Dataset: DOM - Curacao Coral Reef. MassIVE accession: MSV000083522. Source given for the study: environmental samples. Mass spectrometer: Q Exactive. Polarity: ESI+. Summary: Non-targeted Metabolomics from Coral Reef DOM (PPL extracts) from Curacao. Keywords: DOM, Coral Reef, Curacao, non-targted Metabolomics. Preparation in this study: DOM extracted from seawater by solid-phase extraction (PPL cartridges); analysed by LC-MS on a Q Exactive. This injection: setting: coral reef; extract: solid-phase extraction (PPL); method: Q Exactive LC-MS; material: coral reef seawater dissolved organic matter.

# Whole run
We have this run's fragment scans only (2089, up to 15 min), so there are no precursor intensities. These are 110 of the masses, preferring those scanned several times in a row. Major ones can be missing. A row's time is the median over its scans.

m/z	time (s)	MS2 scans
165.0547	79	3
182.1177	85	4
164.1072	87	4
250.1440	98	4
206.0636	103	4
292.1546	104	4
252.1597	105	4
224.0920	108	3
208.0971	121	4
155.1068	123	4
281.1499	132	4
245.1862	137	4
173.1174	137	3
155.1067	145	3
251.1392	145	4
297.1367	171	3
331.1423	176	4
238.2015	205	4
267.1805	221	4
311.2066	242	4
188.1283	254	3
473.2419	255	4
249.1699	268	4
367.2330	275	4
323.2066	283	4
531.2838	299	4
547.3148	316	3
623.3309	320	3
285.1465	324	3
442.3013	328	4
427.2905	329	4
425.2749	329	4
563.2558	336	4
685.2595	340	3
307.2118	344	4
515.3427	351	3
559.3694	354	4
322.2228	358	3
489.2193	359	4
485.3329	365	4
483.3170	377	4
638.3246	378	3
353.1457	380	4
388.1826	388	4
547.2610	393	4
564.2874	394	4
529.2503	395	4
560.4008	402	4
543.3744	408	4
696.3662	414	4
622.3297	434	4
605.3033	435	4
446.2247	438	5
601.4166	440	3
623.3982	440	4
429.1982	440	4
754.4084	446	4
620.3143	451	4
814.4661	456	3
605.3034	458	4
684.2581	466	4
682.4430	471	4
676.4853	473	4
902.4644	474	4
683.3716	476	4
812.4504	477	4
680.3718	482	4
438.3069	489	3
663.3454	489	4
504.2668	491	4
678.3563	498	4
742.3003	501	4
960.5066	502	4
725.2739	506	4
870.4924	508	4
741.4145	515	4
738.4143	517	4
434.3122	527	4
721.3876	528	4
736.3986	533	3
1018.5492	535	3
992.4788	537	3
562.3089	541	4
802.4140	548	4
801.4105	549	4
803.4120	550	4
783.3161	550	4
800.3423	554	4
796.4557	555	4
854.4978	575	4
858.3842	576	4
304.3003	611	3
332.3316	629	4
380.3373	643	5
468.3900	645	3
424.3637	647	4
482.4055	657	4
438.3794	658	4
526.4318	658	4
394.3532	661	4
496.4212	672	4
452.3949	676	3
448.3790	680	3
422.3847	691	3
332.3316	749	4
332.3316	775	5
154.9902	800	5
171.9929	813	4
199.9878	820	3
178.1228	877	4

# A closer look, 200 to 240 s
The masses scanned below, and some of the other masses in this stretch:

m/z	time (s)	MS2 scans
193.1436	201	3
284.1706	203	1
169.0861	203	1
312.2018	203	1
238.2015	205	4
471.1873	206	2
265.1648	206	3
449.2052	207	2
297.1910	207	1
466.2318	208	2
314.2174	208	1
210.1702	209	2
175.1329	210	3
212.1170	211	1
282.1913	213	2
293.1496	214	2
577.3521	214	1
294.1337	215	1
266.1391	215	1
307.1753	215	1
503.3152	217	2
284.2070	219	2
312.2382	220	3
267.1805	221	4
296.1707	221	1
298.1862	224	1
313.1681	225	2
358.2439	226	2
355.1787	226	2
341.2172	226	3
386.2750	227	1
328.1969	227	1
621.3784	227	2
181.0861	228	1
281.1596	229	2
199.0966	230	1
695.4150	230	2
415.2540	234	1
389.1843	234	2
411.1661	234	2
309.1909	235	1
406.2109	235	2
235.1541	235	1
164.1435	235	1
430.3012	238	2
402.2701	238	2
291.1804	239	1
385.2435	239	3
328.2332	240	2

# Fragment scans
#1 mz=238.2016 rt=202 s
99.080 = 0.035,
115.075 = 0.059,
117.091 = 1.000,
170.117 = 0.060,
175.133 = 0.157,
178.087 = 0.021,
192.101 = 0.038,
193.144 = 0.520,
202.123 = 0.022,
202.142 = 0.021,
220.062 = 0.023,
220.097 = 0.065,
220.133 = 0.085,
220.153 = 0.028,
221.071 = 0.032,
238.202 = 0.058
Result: Best ion formula, uncertain: C11H28NO4+. Likely class: Organooxygen compounds.
Candidates for C11H24O4 [M+NH4]+, with the chance of each: 1-[1-(1-ethoxypropan-2-yloxy)propan-2-yloxy]propan-2-ol, CCOCC(C)OCC(C)OCC(C)O, p=0.11; 3-[3-(3-ethoxypropoxy)propoxy]propan-1-ol, CCOCCCOCCCOCCCO, p=0.05; none of these, p=0.84
Assigned peaks: 115.075 C6H11O2+; 117.091 C6H13O2+; 175.133 C9H19O3+; 193.144 C9H21O4+ (loss of C2H7N); 238.202 C11H28NO4+ (precursor)

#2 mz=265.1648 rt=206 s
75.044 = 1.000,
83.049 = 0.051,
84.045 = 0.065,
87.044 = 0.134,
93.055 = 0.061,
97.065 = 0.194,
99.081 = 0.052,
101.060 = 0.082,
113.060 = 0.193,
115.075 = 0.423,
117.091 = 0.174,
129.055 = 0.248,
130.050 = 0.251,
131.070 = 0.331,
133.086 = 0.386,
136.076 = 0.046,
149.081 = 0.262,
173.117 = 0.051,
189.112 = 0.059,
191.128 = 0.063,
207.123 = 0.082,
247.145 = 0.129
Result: Candidate ion formulas, none certain: C12H25O6+, score 0.67. If right, neutral C12H24O6, [M+H]+. Assuming C12H25O6+: assigned product ions: 207.123 C9H19O5+, 191.128 C9H19O4+, 189.112 C9H17O4+, 173.117 C9H17O3+, 149.081 C6H13O4+, 133.086 C6H13O3+, 131.070 C6H11O3+, 129.055 C6H9O3+, 117.091 C6H13O2+, 115.075 C6H11O2+, 113.060 C6H9O2+, 101.060 C5H9O2+, 99.081 C6H11O+, 97.065 C6H9O+, 93.055 C3H9O3+, 87.044 C4H7O2+, 83.049 C5H7O+, 75.044 C3H7O2+. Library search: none.

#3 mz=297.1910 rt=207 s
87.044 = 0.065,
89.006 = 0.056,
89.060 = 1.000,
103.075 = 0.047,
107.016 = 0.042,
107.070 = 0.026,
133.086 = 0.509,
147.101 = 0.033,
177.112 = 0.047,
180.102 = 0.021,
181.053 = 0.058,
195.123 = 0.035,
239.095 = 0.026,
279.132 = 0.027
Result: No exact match. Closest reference: Tetraethyleneglycol monobutyl ether, CCCCOCCOCCOCCOCCO ([M+H]+ 251.1853), shifted by +46.0055 (+CH2O2). (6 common, 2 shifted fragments) Formula C13H28O7, [M+H]+. Treat the relationship as a lead only.
Assigned peaks: 87.044 C4H7O2+; 89.060 C4H9O2+; 103.075 C5H11O2+ (loss of C8H18O5); 107.070 C4H11O3+ (loss of C9H18O4); 133.086 C6H13O3+ (loss of C7H16O4); 147.101 C7H15O3+ (loss of C6H14O4); 177.112 C8H17O4+ (loss of C5H12O3); 195.123 C8H19O5+ (loss of C5H10O2)

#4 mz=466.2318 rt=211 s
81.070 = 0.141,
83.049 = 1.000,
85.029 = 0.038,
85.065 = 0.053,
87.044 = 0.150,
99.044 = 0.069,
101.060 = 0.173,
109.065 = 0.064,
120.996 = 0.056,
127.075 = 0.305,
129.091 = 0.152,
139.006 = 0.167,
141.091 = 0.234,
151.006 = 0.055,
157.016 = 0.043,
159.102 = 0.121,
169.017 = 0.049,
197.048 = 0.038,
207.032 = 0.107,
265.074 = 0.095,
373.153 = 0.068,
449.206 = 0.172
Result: Best ion formula, uncertain: C17H40NO11S+.
Assigned peaks: 81.070 C6H9+; 83.049 C5H7O+; 85.065 C5H9O+; 87.044 C4H7O2+; 99.044 C5H7O2+; 101.060 C5H9O2+; 109.065 C7H9O+; 120.996 C3H5O3S+; 127.075 C7H11O2+; 129.091 C7H13O2+; 139.006 C3H7O4S+; 141.091 C8H13O2+; 151.006 C4H7O4S+; 157.016 C3H9O5S+; 159.102 C8H15O3+; 169.017 C4H9O5S+; 207.032 C7H11O5S+; 373.153 C14H29O9S+; 449.206 C17H37O11S+ (loss of NH3)

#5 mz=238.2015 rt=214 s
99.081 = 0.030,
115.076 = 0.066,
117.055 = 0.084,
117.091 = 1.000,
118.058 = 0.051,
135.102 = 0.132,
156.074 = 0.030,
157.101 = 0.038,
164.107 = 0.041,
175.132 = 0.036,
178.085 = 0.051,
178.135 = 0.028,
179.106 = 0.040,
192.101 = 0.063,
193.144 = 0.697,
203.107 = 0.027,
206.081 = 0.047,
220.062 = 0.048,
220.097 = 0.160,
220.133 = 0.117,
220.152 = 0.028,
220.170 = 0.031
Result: Best ion formula, uncertain: C11H28NO4+.
Assigned peaks: 115.076 C6H11O2+; 117.055 C5H9O3+; 117.091 C6H13O2+; 135.102 C6H15O3+ (loss of C5H13NO); 193.144 C9H21O4+ (loss of C2H7N)

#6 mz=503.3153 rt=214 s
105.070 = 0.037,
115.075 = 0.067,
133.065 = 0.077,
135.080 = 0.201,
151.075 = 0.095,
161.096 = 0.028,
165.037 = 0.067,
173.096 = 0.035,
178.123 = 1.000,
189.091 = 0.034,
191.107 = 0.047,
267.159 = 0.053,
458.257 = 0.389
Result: Neutral losses: C2H7N to 458.257. Low-mass fragments fit 135.080 C9H11O+, 115.075 C6H11O2+. Candidate ion formulas, none certain: C25H47N2O6S+, score 0.40. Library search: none.

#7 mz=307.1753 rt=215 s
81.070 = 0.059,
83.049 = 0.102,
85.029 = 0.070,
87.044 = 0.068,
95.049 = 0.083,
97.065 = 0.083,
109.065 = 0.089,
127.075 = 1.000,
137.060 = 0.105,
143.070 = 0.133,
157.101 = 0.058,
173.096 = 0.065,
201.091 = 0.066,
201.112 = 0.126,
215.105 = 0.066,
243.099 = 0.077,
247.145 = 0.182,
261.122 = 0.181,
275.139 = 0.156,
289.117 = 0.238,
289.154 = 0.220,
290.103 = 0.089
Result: Low-mass fragments fit 143.070 C7H11O3+, 127.075 C7H11O2+, 97.065 C6H9O+, 95.049 C6H7O+, 87.044 C4H7O2+, 85.029 C4H5O2+, 83.049 C5H7O+, 81.070 C6H9+. Candidate ion formulas, none certain: C14H27O7+, score 0.11. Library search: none.

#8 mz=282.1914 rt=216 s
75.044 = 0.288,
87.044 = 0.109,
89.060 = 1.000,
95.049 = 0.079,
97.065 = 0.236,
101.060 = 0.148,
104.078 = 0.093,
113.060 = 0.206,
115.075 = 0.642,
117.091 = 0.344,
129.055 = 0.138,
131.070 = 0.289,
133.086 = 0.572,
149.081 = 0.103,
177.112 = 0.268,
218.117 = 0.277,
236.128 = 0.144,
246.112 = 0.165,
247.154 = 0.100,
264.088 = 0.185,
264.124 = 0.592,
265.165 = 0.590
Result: Best ion formula, uncertain: C12H28NO6+.
Assigned peaks: 75.044 C3H7O2+; 87.044 C4H7O2+; 89.060 C4H9O2+ (loss of C8H19NO4); 95.049 C6H7O+; 97.065 C6H9O+; 101.060 C5H9O2+; 113.060 C6H9O2+; 115.075 C6H11O2+; 117.091 C6H13O2+ (loss of C6H15NO4); 129.055 C6H9O3+; 131.070 C6H11O3+; 133.086 C6H13O3+ (loss of C6H15NO3); 149.081 C6H13O4+ (loss of C6H15NO2); 177.112 C8H17O4+ (loss of C4H11NO2); 247.154 C12H23O5+ (loss of H2O + NH3); 265.165 C12H25O6+ (loss of NH3)

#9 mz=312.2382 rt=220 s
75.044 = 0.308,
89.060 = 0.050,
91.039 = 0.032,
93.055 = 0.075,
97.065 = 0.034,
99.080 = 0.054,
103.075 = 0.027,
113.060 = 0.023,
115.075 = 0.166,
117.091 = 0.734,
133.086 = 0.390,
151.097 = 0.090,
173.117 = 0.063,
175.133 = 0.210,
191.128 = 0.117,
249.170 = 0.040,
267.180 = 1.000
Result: Ion C14H34NO6+, likely [M+NH4]+ of C14H30O6; structure open.
Assigned peaks: 75.044 C3H7O2+; 89.060 C4H9O2+; 93.055 C3H9O3+; 99.080 C6H11O+; 115.075 C6H11O2+; 117.091 C6H13O2+; 133.086 C6H13O3+; 151.097 C6H15O4+ (loss of C8H19NO2); 249.170 C12H25O5+; 267.180 C12H27O6+ (loss of C2H7N)

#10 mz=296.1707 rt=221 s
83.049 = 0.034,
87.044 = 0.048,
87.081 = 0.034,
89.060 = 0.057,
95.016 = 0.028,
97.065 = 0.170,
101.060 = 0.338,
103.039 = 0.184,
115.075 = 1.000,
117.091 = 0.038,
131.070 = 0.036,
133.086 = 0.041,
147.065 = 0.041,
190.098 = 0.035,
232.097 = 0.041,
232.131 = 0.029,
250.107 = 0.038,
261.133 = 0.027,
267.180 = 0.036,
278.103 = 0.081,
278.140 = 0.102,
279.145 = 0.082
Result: Ion C12H26NO7+, likely [M+NH4]+ of C12H22O7; structure open.
Candidates for C12H22O7 [M+NH4]+, with the chance of each: C=COCCOCCOCCOCCOCC(=O)O, p=0.14; 1,4,7,10,13,16-hexaoxacyclooctadecan-2-one, O=C1COCCOCCOCCOCCOCCO1, p=0.08; none of these, p=0.78
Assigned peaks: 87.044 C4H7O2+; 89.060 C4H9O2+; 97.065 C6H9O+; 101.060 C5H9O2+ (loss of C7H17NO5); 103.039 C4H7O3+ (loss of C8H19NO4); 115.075 C6H11O2+ (loss of C6H15NO5); 133.086 C6H13O3+ (loss of C6H13NO4); 147.065 C6H11O4+ (loss of C6H15NO3); 279.145 C12H23O7+ (loss of NH3)

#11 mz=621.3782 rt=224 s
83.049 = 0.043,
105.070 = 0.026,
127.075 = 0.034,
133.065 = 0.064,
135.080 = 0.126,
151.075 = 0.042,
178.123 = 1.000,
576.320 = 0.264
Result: Neutral losses: C2H7N to 576.320. Low-mass fragments fit 135.080 C9H11O+. Formula: undetermined. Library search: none.

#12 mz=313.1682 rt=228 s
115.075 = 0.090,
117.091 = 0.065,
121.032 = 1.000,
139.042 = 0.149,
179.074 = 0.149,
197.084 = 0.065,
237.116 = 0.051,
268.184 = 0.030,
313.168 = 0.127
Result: Low-mass fragments fit 117.091 C6H13O2+, 115.075 C6H11O2+. Formula: undetermined. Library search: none.

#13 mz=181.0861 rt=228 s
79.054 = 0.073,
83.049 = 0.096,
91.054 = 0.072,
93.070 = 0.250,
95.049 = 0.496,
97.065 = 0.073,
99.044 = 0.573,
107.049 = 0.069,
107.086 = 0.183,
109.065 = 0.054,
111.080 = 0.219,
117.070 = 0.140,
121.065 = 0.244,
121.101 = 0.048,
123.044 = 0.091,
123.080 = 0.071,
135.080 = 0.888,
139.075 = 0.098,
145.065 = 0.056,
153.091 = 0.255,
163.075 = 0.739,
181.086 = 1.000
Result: Level 3: related to the [M+H-H2O]+ ion of 3,4-dihydroxyphenylglycol, OCC(O)c1ccc(O)c(O)c1, with +C2H4 (+28.0313 Da). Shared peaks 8, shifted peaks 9. That gives C10H13O3+. The formula is firmer than the structure.
Assigned peaks: 79.054 C6H7+ (loss of C4H6O3); 83.049 C5H7O+ (loss of C5H6O2); 93.070 C7H9+ (loss of C3H4O3); 95.049 C6H7O+ (loss of C4H6O2); 97.065 C6H9O+ (loss of C4H4O2); 107.049 C7H7O+ (loss of C3H6O2); 107.086 C8H11+ (loss of C2H2O3); 111.080 C7H11O+ (loss of C3H2O2); 121.065 C8H9O+ (loss of C2H4O2); 123.044 C7H7O2+ (loss of C3H6O); 123.080 C8H11O+ (loss of C2H2O2); 135.080 C9H11O+ (loss of CH2O2); 139.075 C8H11O2+ (loss of C2H2O); 153.091 C9H13O2+ (loss of CO); 163.075 C10H11O2+ (loss of H2O); 181.086 C10H13O3+ (precursor)

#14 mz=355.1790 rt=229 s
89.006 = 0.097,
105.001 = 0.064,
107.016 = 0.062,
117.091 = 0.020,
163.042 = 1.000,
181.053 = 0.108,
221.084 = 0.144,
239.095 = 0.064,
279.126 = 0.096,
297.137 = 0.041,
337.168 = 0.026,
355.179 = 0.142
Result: Candidate ion formulas, none certain: C15H31O7S+, score 0.56. If right, neutral C15H30O7S, [M+H]+. Assuming C15H31O7S+: peaks explained: 297.137 C12H25O6S+, 279.126 C12H23O5S+, 239.095 C9H19O5S+, 221.084 C9H17O4S+, 181.053 C6H13O4S+, 163.042 C6H11O3S+, 107.016 C3H7O2S+, 105.001 C3H5O2S+, 89.006 C3H5OS+. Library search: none.

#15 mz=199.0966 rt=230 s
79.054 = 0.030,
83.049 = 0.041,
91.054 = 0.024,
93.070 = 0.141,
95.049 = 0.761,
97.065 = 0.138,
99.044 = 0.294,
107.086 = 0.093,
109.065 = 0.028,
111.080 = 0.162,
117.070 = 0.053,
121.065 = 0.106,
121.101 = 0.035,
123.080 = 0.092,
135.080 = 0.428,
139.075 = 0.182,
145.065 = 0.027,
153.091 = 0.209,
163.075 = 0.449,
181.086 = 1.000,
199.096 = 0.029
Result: The ion is C10H15O4+.
Assigned peaks: 83.049 C5H7O+ (loss of C5H8O3); 93.070 C7H9+ (loss of C3H6O4); 95.049 C6H7O+ (loss of C4H8O3); 97.065 C6H9O+ (loss of C4H6O3); 99.044 C5H7O2+ (loss of C5H8O2); 107.086 C8H11+ (loss of C2H4O4); 111.080 C7H11O+ (loss of C3H4O3); 117.070 C9H9+; 121.065 C8H9O+ (loss of C2H6O3); 123.080 C8H11O+ (loss of C2H4O3); 135.080 C9H11O+ (loss of CH2O2 + H2O); 139.075 C8H11O2+ (loss of C2H4O2); 153.091 C9H13O2+ (loss of CH2O2); 163.075 C10H11O2+ (loss of 2 H2O); 181.086 C10H13O3+ (loss of H2O); 199.096 C10H15O4+ (precursor)

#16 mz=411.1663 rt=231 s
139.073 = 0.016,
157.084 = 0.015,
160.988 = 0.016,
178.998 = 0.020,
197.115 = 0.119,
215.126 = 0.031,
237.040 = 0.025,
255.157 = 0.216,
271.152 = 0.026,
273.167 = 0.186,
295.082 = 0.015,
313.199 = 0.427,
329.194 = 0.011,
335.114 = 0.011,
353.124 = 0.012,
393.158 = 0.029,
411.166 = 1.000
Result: Best ion formula, uncertain: C15H32NaO9S+.
Assigned peaks: 197.115 C9H18NaO3+; 215.126 C9H20NaO4+ (loss of C6H12O5S); 237.040 C6H14NaO6S+ (loss of C9H18O3); 255.157 C12H24NaO4+ (loss of C3H8O5S); 271.152 C12H24NaO5+ (loss of C3H8O4S); 273.167 C12H26NaO5+ (loss of C3H6O4S); 313.199 C15H30NaO5+ (loss of H2O4S); 411.166 C15H32NaO9S+ (precursor)

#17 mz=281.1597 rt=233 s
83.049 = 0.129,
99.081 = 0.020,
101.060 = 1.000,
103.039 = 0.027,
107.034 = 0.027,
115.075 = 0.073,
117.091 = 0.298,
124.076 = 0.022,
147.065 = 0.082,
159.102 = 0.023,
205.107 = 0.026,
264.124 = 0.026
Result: Ion C12H25O7+, likely [M+H]+ of C12H24O7; structure open.
Assigned peaks: 83.049 C5H7O+; 101.060 C5H9O2+ (loss of C7H16O5); 115.075 C6H11O2+ (loss of C6H14O5); 117.091 C6H13O2+ (loss of C6H12O5); 147.065 C6H11O4+ (loss of C6H14O3)

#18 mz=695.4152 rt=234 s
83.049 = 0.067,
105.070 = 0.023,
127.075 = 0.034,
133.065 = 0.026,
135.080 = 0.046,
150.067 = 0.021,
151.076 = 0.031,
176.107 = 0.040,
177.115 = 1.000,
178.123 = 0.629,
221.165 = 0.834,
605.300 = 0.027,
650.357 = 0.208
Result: Neutral losses: C2H7N to 650.357. Low-mass fragments fit 83.049 C5H7O+. Formula: undetermined. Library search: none.

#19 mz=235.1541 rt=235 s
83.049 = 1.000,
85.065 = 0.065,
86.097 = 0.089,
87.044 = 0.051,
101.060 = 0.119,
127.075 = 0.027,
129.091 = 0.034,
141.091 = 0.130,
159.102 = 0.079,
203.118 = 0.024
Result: Ion C11H23O5+, likely [M+H]+ of C11H22O5; structure open.
Assigned peaks: 83.049 C5H7O+; 85.065 C5H9O+ (loss of C6H14O4); 87.044 C4H7O2+ (loss of C7H16O3); 101.060 C5H9O2+ (loss of C6H14O3); 141.091 C8H13O2+; 159.102 C8H15O3+ (loss of C3H8O2)

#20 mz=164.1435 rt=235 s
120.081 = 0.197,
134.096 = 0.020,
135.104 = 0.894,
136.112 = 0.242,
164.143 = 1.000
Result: Ion C11H18N+, likely [M+H]+ of C11H17N; structure open. Likely class: Benzene and substituted derivatives.
Candidates for C11H17N [M+H]+, with the chance of each: N,N-diethyl-3-methylaniline, CCN(CC)c1cccc(C)c1, p=0.48; N,N-diethyl-4-methylaniline, CCN(CC)c1ccc(C)cc1, p=0.04; none of these, p=0.48
Assigned peaks: 120.081 C8H10N+ (loss of C3H8); 135.104 C9H13N+•; 136.112 C9H14N+ (loss of C2H4); 164.143 C11H18N+ (precursor)

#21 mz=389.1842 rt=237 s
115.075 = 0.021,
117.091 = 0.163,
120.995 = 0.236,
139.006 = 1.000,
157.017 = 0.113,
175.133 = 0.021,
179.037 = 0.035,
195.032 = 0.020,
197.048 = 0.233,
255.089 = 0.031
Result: Ion C15H33O9S+, likely [M+H]+ of C15H32O9S; structure open.
Assigned peaks: 117.091 C6H13O2+; 120.995 C3H5O3S+; 139.006 C3H7O4S+; 157.017 C3H9O5S+; 197.048 C6H13O5S+ (loss of C9H20O4)

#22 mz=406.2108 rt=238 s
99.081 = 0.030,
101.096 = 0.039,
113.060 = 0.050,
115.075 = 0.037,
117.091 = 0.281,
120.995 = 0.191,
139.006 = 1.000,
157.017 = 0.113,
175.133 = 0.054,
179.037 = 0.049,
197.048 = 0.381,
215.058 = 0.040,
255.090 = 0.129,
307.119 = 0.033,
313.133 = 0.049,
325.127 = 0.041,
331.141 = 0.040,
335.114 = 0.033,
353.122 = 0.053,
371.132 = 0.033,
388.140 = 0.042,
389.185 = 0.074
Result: Comes out with scan 21, and together they fit one molecule, C15H32O9S, as [M+H]+ there and [M+NH4]+ here. That would make the ion C15H36NO9S+.
Candidates for C15H32O9S [M+NH4]+, with the chance of each: CC(CO)OCC(C)OCC(C)OCC(C)OCC(O)CS(=O)(=O)O (in silico), p=0.06; CC(O)COC(C)COC(C)COC(C)COCC(O)CS(=O)(=O)O (in silico), p=0.04; none of these, p=0.90
Assigned peaks: 113.060 C6H9O2+; 117.091 C6H13O2+; 120.995 C3H5O3S+; 139.006 C3H7O4S+; 157.017 C3H9O5S+; 175.133 C9H19O3+; 197.048 C6H13O5S+; 313.133 C12H25O7S+; 389.185 C15H33O9S+ (loss of NH3)

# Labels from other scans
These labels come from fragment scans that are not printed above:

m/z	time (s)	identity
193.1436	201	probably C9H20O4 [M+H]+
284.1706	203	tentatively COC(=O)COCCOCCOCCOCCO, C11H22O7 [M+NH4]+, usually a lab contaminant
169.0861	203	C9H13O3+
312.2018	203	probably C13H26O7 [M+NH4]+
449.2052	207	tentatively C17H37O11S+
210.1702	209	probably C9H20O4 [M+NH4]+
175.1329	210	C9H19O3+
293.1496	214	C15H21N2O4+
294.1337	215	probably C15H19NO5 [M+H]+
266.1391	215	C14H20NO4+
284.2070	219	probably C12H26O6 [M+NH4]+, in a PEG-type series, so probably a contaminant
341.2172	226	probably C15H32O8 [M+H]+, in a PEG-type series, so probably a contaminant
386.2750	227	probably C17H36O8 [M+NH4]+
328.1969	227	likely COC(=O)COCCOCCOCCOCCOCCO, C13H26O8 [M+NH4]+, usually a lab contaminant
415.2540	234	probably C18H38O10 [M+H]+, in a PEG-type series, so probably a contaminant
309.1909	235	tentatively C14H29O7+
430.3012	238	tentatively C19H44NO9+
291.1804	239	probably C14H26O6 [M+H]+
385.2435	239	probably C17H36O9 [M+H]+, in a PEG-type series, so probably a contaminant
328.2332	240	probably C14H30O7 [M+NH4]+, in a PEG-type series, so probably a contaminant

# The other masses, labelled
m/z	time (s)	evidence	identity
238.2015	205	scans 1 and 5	tentatively C11H28NO4+
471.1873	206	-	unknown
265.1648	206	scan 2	unknown
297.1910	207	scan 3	probably C13H28O7 [M+H]+, in a PEG-type series, so probably a contaminant
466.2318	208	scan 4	tentatively C17H40NO11S+
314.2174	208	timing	probably [M+NH4]+ of the molecule that gives 297.1910 (C13H28O7), in a PEG-type series, so probably a contaminant
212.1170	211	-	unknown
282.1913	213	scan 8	tentatively C12H28NO6+
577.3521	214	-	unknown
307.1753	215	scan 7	unknown
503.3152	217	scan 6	unknown
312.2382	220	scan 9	probably C14H30O6 [M+NH4]+
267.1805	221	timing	probably [M+H]+ of the molecule that gives 284.2070 (C12H26O6), in a PEG-type series, so probably a contaminant
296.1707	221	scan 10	probably C12H22O7 [M+NH4]+
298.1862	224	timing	probably [M+NH4]+ of the molecule that gives 281.1596 (C12H24O7)
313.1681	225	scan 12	unknown
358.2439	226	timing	probably [M+NH4]+ of the molecule that gives 341.2172 (C15H32O8), in a PEG-type series, so probably a contaminant
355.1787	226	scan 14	unknown
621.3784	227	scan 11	unknown
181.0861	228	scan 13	C10H13O3+
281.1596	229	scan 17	probably C12H24O7 [M+H]+
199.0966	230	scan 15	C10H15O4+
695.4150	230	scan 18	unknown
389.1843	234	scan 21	probably C15H32O9S [M+H]+
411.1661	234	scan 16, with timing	probably [M+Na]+ of the molecule that gives 389.1843 (C15H32O9S)
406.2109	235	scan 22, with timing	probably [M+NH4]+ of the molecule that gives 389.1843 (C15H32O9S)
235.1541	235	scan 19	probably C11H22O5 [M+H]+
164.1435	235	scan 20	probably C11H17N [M+H]+
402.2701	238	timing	probably [M+NH4]+ of the molecule that gives 385.2435 (C17H36O9), in a PEG-type series, so probably a contaminant

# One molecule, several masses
- At 207 s, 2 masses probably come from one molecule, C13H28O7, in a PEG-type series, so probably a contaminant: 297.1910 [M+H]+ and 314.2174 [M+NH4]+.
- At 219 s, 2 masses probably come from one molecule, C12H26O6, in a PEG-type series, so probably a contaminant: 284.2070 [M+NH4]+ and 267.1805 [M+H]+.
- At 226 s, 2 masses probably come from one molecule, C15H32O8, in a PEG-type series, so probably a contaminant: 341.2172 [M+H]+ and 358.2439 [M+NH4]+.
- At 229 s, 2 masses probably come from one molecule, C12H24O7: 281.1596 [M+H]+ and 298.1862 [M+NH4]+.
- At 234 s, 3 masses probably come from one molecule, C15H32O9S: 389.1843 [M+H]+, 411.1661 [M+Na]+ and 406.2109 [M+NH4]+.
- At 239 s, 2 masses probably come from one molecule, C17H36O9, in a PEG-type series, so probably a contaminant: 385.2435 [M+H]+ and 402.2701 [M+NH4]+.